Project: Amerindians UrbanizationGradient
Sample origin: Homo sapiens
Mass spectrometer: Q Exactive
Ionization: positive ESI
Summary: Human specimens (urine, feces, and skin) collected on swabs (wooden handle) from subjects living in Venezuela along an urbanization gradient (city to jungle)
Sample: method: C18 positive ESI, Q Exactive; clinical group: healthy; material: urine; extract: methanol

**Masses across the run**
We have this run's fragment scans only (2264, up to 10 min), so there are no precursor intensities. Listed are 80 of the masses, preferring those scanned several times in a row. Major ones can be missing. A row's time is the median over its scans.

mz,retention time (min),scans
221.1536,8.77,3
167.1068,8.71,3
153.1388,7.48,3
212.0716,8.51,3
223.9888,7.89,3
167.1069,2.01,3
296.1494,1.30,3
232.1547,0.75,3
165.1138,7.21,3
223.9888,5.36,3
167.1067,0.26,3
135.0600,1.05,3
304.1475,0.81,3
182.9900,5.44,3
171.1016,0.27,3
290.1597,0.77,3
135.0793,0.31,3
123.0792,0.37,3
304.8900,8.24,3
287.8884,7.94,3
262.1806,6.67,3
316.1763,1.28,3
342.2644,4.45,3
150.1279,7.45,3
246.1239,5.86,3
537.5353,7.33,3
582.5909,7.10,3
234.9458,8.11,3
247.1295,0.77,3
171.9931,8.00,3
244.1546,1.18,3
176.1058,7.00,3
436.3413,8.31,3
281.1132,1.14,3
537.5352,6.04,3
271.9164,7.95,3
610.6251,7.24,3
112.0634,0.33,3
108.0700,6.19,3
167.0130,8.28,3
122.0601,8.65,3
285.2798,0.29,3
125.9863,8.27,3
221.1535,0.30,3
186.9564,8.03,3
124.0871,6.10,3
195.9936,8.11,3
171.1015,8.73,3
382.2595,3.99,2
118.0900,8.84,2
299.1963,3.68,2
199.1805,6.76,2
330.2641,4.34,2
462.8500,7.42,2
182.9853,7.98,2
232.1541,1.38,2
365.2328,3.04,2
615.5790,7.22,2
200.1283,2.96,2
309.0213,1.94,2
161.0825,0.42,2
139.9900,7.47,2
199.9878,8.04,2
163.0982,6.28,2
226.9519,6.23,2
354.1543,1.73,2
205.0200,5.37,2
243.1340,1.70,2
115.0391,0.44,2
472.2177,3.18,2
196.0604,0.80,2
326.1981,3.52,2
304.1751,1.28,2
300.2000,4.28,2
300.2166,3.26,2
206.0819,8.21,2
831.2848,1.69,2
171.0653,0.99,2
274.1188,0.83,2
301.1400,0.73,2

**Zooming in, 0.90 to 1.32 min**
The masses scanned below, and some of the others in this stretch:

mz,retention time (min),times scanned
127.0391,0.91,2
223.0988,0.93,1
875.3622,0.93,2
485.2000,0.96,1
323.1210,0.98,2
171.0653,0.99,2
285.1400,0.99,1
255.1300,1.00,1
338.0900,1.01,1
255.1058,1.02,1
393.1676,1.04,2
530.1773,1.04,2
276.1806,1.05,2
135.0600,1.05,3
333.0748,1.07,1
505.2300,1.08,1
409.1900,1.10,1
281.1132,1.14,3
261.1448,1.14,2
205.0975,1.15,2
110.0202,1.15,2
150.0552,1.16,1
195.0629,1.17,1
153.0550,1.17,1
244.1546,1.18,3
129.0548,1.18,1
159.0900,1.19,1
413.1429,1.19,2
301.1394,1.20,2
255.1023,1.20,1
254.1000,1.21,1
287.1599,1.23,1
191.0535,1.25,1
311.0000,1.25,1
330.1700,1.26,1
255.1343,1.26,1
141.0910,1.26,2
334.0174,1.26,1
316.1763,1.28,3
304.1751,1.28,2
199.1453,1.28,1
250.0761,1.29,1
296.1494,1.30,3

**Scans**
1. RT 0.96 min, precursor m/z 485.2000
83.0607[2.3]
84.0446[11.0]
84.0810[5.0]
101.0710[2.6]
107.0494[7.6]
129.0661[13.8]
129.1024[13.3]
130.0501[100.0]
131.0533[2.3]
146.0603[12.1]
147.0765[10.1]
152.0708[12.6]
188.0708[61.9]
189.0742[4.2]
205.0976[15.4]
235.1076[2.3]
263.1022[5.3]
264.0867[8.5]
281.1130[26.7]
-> Ion C24H29N4O7+, likely [M+H]+ of C24H28N4O7; structure open. Likely class: Carboxylic acids and derivatives.
Peak formulas, by exact mass: m/z 84.0446 C4H6NO+; m/z 84.0810 C5H10N+; m/z 107.0494 C7H7O+; m/z 129.0661 C5H9N2O2+; m/z 129.1024 C6H13N2O+; m/z 130.0501 C5H8NO3+; m/z 146.0603 C9H8NO+; m/z 147.0765 C5H11N2O3+; m/z 152.0708 C8H10NO2+; m/z 188.0708 C11H10NO2+; m/z 205.0976 C11H13N2O2+; m/z 263.1022 C13H15N2O4+; m/z 264.0867 C13H14NO5+; m/z 281.1130 C13H17N2O5+

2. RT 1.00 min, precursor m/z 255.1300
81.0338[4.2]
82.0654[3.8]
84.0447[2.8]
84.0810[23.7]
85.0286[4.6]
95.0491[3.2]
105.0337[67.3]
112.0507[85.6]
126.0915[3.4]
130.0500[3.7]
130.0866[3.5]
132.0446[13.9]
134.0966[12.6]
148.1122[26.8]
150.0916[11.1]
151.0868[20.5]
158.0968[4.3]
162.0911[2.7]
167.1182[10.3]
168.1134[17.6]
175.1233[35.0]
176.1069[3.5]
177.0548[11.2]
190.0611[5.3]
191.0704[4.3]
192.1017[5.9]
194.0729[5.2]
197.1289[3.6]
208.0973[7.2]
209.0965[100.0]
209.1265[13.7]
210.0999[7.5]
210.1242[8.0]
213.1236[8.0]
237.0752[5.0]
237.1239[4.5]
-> By mass alone: 84.0810 C5H10N+. Often a marker: 84.0810 (lysine or pipecolate immonium); isomers are possible.

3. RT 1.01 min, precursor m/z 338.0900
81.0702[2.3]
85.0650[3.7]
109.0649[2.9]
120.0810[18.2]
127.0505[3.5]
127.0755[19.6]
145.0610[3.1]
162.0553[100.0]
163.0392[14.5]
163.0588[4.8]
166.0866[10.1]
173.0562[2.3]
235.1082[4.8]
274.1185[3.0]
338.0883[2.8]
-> Tentative composition C15H16NO8+.
Peak formulas, by exact mass: m/z 120.0810 C8H10N+; m/z 127.0755 C7H11O2+; m/z 162.0553 C9H8NO2+ (C6H8O6 lost); m/z 163.0392 C9H7O3+ (C6H9NO5 lost); m/z 166.0866 C9H12NO2+ (C6H4O6 lost); m/z 338.0883 precursor

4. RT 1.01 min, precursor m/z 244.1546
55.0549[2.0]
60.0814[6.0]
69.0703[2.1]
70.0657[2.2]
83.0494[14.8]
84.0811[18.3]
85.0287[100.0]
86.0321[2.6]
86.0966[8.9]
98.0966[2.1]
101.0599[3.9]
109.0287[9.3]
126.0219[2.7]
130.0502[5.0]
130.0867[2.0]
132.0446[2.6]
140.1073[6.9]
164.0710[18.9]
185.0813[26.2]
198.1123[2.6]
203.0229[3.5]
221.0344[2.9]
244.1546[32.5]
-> Lipid: CAR 5:1 (C12H21NO4, [M+H]+). Double-bond position and branching are not determined.
Peak formulas, by exact mass: m/z 60.0814 C3H10N+ (C9H12O4 lost); m/z 83.0494 C5H7O+ (C7H15NO3 lost); m/z 84.0811 C5H10N+ (C7H12O4 lost); m/z 85.0287 C4H5O2+ (C8H17NO2 lost); m/z 86.0966 C5H12N+ (C7H10O4 lost); m/z 109.0287 C6H5O2+; m/z 130.0502 C5H8NO3+ (C7H14O lost); m/z 140.1073 C8H14NO+ (C4H8O3 lost); m/z 164.0710 C9H10NO2+; m/z 185.0813 C9H13O4+ (C3H9N lost); m/z 244.1546 precursor

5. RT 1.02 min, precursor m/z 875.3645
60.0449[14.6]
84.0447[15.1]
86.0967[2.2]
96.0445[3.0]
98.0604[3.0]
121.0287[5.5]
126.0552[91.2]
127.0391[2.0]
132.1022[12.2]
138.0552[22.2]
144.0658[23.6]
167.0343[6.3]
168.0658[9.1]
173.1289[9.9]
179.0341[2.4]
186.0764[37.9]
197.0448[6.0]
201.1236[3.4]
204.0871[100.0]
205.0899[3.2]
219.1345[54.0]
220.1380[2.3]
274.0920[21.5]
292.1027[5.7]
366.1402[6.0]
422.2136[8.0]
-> Tentative composition C34H59N4O22+.
Peak formulas, by exact mass: m/z 60.0449 C2H6NO+; m/z 84.0447 C4H6NO+; m/z 121.0287 C7H5O2+; m/z 126.0552 C6H8NO2+; m/z 132.1022 C6H14NO2+; m/z 138.0552 C7H8NO2+; m/z 144.0658 C6H10NO3+; m/z 167.0343 C8H7O4+; m/z 168.0658 C8H10NO3+; m/z 173.1289 C8H17N2O2+; m/z 186.0764 C8H12NO4+; m/z 197.0448 C9H9O5+; m/z 204.0871 C8H14NO5+; m/z 219.1345 C9H19N2O4+; m/z 274.0920 C11H16NO7+; m/z 292.1027 C11H18NO8+; m/z 366.1402 C14H24NO10+

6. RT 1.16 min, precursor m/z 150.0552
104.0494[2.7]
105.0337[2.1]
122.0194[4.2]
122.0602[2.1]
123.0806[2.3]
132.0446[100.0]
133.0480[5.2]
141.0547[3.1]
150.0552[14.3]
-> Ion C8H8NO2+, likely [M+H]+ of C8H7NO2; structure open.
Peak formulas, by exact mass: m/z 132.0446 C8H6NO+ (H2O lost); m/z 150.0552 precursor

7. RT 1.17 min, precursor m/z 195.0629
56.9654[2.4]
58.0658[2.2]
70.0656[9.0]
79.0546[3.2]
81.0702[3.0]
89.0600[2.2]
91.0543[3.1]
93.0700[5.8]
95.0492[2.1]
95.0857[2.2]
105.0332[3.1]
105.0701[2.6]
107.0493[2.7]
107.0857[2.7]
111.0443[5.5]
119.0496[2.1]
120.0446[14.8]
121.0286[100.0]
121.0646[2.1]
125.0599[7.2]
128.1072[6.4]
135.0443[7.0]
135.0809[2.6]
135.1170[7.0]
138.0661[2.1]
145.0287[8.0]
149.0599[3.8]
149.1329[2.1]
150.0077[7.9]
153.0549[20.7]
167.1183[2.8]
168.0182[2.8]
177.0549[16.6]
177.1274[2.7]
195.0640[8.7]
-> Tentative composition C8H12NaO4+. A better scan would help confirm this.
Peak formulas, by exact mass: m/z 93.0700 C7H9+ (CH3NaO4 lost); m/z 111.0443 C6H7O2+ (C2H5NaO2 lost); m/z 121.0286 C7H5O2+; m/z 125.0599 C7H9O2+ (CH3NaO2 lost); m/z 135.0443 C8H7O2+; m/z 153.0549 C8H9O3+; m/z 195.0640 precursor

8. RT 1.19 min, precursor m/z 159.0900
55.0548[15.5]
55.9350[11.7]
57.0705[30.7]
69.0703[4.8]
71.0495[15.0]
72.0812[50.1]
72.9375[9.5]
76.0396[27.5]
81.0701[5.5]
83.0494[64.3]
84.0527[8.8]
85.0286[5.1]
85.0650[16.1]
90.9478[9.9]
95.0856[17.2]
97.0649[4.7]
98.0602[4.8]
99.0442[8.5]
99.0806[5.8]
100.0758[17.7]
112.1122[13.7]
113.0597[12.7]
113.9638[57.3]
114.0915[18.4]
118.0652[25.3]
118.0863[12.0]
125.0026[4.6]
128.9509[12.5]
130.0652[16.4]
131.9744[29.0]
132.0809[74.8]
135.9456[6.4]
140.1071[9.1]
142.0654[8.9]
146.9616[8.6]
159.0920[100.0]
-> Tentative composition C10H11N2+.

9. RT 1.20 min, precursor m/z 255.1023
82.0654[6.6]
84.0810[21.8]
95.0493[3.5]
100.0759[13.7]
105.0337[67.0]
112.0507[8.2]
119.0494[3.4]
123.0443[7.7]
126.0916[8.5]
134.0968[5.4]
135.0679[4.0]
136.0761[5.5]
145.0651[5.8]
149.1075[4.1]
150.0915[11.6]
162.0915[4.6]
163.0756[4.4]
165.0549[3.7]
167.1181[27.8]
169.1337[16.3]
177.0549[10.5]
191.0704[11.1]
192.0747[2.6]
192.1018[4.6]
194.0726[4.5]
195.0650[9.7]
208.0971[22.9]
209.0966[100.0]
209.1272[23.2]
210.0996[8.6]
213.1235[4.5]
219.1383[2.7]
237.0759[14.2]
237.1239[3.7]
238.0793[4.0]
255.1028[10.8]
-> Precursor loses CH2O2 to 209.0966, C6H6 to 177.0549. By mass alone: 136.0761 C8H10NO+, 134.0968 C9H12N+, 84.0810 C5H10N+, 82.0654 C5H8N+. Often a marker: 84.0810 (lysine or pipecolate immonium); isomers are possible.

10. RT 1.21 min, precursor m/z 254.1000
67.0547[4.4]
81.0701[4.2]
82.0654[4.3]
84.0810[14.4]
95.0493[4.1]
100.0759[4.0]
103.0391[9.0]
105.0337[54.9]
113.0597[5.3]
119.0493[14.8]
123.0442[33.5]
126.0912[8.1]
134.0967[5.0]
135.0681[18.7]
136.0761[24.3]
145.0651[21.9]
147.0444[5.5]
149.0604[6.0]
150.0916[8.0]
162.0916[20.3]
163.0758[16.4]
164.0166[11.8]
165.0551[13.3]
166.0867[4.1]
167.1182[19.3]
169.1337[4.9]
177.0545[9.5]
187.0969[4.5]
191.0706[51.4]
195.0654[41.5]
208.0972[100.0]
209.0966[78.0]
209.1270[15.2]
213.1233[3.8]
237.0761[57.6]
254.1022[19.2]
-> Ion C12H16NO5+, likely [M+H]+ of C12H15NO5; structure open.
Peak formulas, by exact mass: m/z 67.0547 C5H7+ (C7H9NO5 lost); m/z 81.0701 C6H9+ (C6H7NO5 lost); m/z 82.0654 C5H8N+ (C7H8O5 lost); m/z 84.0810 C5H10N+ (C7H6O5 lost); m/z 95.0493 C6H7O+ (C6H9NO4 lost); m/z 100.0759 C5H10NO+ (C7H6O4 lost); m/z 103.0391 C4H7O3+ (C8H9NO2 lost); m/z 105.0337 C7H5O+ (C5H11NO4 lost); m/z 113.0597 C6H9O2+ (C6H7NO3 lost); m/z 119.0493 C8H7O+ (C4H9NO4 lost); m/z 123.0442 C7H7O2+ (C5H9NO3 lost); m/z 126.0912 C7H12NO+ (C5H4O4 lost); m/z 134.0967 C9H12N+ (C3H4O5 lost); m/z 135.0681 C8H9NO+•; m/z 136.0761 C8H10NO+ (C4H6O4 lost); m/z 145.0651 C10H9O+ (C2H7NO4 lost); m/z 147.0444 C9H7O2+ (C3H9NO3 lost); m/z 149.0604 C9H9O2+ (C3H7NO3 lost); m/z 150.0916 C9H12NO+ (C3H4O4 lost); m/z 162.0916 C10H12NO+ (C2H4O4 lost); m/z 163.0758 C10H11O2+ (C2H5NO3 lost); m/z 165.0551 C9H9O3+ (C3H7NO2 lost); m/z 166.0867 C9H12NO2+ (C3H4O3 lost); m/z 177.0545 C10H9O3+ (C2H7NO2 lost); m/z 187.0969 C9H15O4+ (C3HNO lost); m/z 191.0706 C11H11O3+ (CH5NO2 lost); m/z 195.0654 C10H11O4+ (C2H5NO lost); m/z 208.0972 C11H14NO3+ (CH2O2 lost); m/z 237.0761 C12H13O5+ (NH3 lost); m/z 254.1022 precursor

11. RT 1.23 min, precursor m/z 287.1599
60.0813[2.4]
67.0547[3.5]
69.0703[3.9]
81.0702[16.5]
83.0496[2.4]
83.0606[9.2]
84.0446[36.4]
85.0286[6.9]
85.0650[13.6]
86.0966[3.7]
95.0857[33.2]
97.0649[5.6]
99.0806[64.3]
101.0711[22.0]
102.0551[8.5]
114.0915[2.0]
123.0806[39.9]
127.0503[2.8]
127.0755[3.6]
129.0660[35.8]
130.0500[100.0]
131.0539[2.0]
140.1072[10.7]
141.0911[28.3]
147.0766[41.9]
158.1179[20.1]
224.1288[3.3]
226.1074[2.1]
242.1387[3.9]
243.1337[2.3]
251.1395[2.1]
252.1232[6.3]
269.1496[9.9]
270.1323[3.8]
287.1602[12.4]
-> Ion C13H23N2O5+, likely [M+H]+ of C13H22N2O5; structure open. Likely class: Carboxylic acids and derivatives.
Peak formulas, by exact mass: m/z 81.0702 C6H9+; m/z 83.0606 C4H7N2+; m/z 84.0446 C4H6NO+; m/z 85.0286 C4H5O2+; m/z 85.0650 C5H9O+; m/z 95.0857 C7H11+ (C6H12N2O5 lost); m/z 97.0649 C6H9O+ (C7H14N2O4 lost); m/z 99.0806 C6H11O+ (C7H12N2O4 lost); m/z 101.0711 C4H9N2O+ (C9H14O4 lost); m/z 102.0551 C4H8NO2+ (C9H15NO3 lost); m/z 123.0806 C8H11O+ (C5H12N2O4 lost); m/z 129.0660 C5H9N2O2+ (C8H14O3 lost); m/z 130.0500 C5H8NO3+ (C8H15NO2 lost); m/z 140.1072 C8H14NO+ (C5H9NO4 lost); m/z 141.0911 C8H13O2+ (C5H10N2O3 lost); m/z 147.0766 C5H11N2O3+ (C8H12O2 lost); m/z 158.1179 C8H16NO2+ (C5H7NO3 lost); m/z 252.1232 C13H18NO4+ (H2O + NH3 lost); m/z 269.1496 C13H21N2O4+ (H2O lost); m/z 287.1602 precursor

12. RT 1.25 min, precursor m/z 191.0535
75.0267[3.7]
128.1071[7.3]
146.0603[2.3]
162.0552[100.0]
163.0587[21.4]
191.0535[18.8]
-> [M+H]+ of C10H7NO3, probably Kynurenic acid, O=C(O)c1cc(=O)c2ccccc2[nH]1. What was isolated is the M+1 isotope of that ion.

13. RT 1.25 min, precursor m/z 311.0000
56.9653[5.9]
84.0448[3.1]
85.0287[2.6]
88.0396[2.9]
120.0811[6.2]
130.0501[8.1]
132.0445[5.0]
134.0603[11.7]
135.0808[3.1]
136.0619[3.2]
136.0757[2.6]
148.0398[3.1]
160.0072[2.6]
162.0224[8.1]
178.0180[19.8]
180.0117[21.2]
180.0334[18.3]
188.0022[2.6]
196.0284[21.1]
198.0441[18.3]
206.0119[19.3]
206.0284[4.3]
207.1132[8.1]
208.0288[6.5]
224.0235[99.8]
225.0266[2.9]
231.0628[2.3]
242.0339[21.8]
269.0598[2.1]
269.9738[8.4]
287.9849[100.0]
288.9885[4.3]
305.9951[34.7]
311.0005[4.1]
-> Not annotated.

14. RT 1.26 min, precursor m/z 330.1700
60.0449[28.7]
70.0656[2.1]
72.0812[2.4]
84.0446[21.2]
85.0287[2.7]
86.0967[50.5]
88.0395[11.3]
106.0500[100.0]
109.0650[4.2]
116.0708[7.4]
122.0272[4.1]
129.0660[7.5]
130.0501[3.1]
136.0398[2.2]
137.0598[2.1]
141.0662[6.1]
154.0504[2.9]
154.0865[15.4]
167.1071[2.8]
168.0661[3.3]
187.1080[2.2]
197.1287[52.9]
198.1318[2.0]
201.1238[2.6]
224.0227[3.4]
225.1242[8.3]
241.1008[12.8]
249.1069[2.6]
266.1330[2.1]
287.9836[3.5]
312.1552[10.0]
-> By mass alone: 141.0662 C6H9N2O2+, 129.0660 C5H9N2O2+, 116.0708 C5H10NO2+, 106.0500 C3H8NO3+, 88.0395 C3H6NO2+, 86.0967 C5H12N+, 84.0446 C4H6NO+, 60.0449 C2H6NO+. Often a marker: 86.0967 (leucine or isoleucine immonium), 84.0446 (glutamate or glutamine fragment); isomers are possible.

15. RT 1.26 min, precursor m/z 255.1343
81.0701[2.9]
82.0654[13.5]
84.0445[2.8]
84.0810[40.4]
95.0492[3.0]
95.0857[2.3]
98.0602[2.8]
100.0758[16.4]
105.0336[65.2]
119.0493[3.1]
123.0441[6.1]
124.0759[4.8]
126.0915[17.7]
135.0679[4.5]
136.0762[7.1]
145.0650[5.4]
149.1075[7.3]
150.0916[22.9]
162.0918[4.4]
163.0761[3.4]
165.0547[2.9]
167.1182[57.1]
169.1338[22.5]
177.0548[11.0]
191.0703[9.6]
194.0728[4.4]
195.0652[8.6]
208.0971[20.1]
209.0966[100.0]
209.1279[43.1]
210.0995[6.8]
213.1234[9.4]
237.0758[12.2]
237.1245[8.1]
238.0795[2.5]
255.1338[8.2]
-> Ion C12H19N2O4+, likely [M+H]+ of C12H18N2O4; structure open. Likely class: Carboxylic acids and derivatives.
Peak formulas, by exact mass: m/z 82.0654 C5H8N+ (C7H11NO4 lost); m/z 84.0810 C5H10N+ (C7H9NO4 lost); m/z 100.0758 C5H10NO+ (C7H9NO3 lost); m/z 105.0336 C7H5O+ (C5H14N2O3 lost); m/z 123.0441 C7H7O2+ (C5H12N2O2 lost); m/z 124.0759 C7H10NO+ (C5H9NO3 lost); m/z 126.0915 C7H12NO+ (C5H7NO3 lost); m/z 136.0762 C8H10NO+ (C4H9NO3 lost); m/z 145.0650 C10H9O+; m/z 149.1075 C9H13N2+ (C3H6O4 lost); m/z 150.0916 C9H12NO+ (C3H7NO3 lost); m/z 162.0918 C10H12NO+ (C2H7NO3 lost); m/z 167.1182 C9H15N2O+ (C3H4O3 lost); m/z 169.1338 C9H17N2O+ (C3H2O3 lost); m/z 177.0548 C10H9O3+; m/z 191.0703 C11H11O3+; m/z 195.0652 C10H11O4+ (C2H8N2 lost); m/z 208.0971 C11H14NO3+ (CH5NO lost); m/z 209.1279 C11H17N2O2+ (CH2O2 lost); m/z 213.1234 C10H17N2O3+ (C2H2O lost); m/z 237.1245 C12H17N2O3+ (H2O lost); m/z 255.1338 precursor
Ranked candidates for C12H18N2O4 [M+H]+: 0.12 CC#CC(=O)NCCCCC(NC(C)=O)C(=O)O (in silico); 0.09 2-acetamido-6-(5-oxo-2H-pyrrol-1-yl)hexanoic acid, CC(=O)NC(CCCCN1CC=CC1=O)C(=O)O; 0.79 something else

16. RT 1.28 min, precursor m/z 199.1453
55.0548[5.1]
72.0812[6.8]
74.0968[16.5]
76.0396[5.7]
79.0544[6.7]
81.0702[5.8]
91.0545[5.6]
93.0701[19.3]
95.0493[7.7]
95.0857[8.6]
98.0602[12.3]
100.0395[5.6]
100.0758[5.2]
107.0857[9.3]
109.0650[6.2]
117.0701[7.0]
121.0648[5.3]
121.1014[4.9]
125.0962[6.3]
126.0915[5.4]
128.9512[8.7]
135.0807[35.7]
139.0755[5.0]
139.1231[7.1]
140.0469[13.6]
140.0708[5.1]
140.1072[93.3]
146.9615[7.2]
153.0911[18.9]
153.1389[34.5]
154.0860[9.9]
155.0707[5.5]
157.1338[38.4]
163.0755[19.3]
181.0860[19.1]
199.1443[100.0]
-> Ion C10H19N2O2+, likely [M+H]+ of C10H18N2O2; structure open.
Peak formulas, by exact mass: m/z 55.0548 C4H7+ (C6H12N2O2 lost); m/z 72.0812 C4H10N+ (C6H9NO2 lost); m/z 74.0968 C4H12N+ (C6H7NO2 lost); m/z 76.0396 C2H6NO2+ (C8H13N lost); m/z 79.0544 C6H7+ (C4H12N2O2 lost); m/z 81.0702 C6H9+ (C4H10N2O2 lost); m/z 91.0545 C7H7+; m/z 93.0701 C7H9+ (C3H10N2O2 lost); m/z 95.0493 C6H7O+ (C4H12N2O lost); m/z 95.0857 C7H11+ (C3H8N2O2 lost); m/z 98.0602 C5H8NO+ (C5H11NO lost); m/z 100.0395 C4H6NO2+ (C6H13N lost); m/z 100.0758 C5H10NO+ (C5H9NO lost); m/z 107.0857 C8H11+ (C2H8N2O2 lost); m/z 109.0650 C7H9O+ (C3H10N2O lost); m/z 117.0701 C9H9+; m/z 121.0648 C8H9O+; m/z 121.1014 C9H13+ (CH6N2O2 lost); m/z 125.0962 C8H13O+ (C2H6N2O lost); m/z 126.0915 C7H12NO+ (C3H7NO lost); m/z 135.0807 C9H11O+; m/z 139.0755 C8H11O2+ (C2H8N2 lost); m/z 139.1231 C8H15N2+ (C2H4O2 lost); m/z 140.0708 C7H10NO2+ (C3H9N lost); m/z 140.1072 C8H14NO+ (C2H5NO lost); m/z 153.0911 C9H13O2+ (CH6N2 lost); m/z 153.1389 C9H17N2+ (CH2O2 lost); m/z 154.0860 C8H12NO2+ (C2H7N lost); m/z 157.1338 C8H17N2O+ (C2H2O lost); m/z 199.1443 precursor

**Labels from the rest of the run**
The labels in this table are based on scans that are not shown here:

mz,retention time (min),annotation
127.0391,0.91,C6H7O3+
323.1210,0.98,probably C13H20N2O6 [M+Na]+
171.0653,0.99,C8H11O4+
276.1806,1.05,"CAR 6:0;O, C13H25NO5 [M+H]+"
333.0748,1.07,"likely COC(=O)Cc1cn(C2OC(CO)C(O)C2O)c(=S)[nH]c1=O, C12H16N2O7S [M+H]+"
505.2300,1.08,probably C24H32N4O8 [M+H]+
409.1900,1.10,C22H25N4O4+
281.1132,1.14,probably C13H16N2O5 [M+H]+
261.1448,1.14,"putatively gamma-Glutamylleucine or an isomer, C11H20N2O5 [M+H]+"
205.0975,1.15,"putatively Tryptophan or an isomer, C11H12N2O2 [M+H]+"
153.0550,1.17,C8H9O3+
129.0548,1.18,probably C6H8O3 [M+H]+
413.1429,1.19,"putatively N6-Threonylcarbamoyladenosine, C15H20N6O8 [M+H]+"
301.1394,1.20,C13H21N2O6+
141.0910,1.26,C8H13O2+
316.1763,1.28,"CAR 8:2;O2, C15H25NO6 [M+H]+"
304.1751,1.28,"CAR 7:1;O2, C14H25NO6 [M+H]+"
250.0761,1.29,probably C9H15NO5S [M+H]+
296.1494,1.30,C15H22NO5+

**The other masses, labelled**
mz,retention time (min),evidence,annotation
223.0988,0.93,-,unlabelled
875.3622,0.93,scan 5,tentatively C34H59N4O22+
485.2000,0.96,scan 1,probably C24H28N4O7 [M+H]+
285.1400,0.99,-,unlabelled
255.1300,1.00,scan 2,unlabelled
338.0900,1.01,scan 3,tentatively C15H16NO8+
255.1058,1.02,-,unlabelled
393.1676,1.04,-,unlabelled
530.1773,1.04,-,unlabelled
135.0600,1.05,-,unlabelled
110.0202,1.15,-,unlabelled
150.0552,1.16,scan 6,probably C8H7NO2 [M+H]+
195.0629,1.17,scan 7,tentatively C8H12NaO4+
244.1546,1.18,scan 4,"CAR 5:1, C12H21NO4 [M+H]+"
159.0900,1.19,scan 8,tentatively C10H11N2+
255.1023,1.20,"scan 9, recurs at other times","unlabelled (perhaps background, or a peak's tail)"
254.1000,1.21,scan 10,probably C12H15NO5 [M+H]+
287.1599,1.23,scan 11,probably C13H22N2O5 [M+H]+
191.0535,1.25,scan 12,perhaps an isotope peak of C10H8NO3+
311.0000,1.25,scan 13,unlabelled
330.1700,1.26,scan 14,unlabelled
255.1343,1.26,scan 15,probably C12H18N2O4 [M+H]+
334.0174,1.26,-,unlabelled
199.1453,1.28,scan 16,probably C10H18N2O2 [M+H]+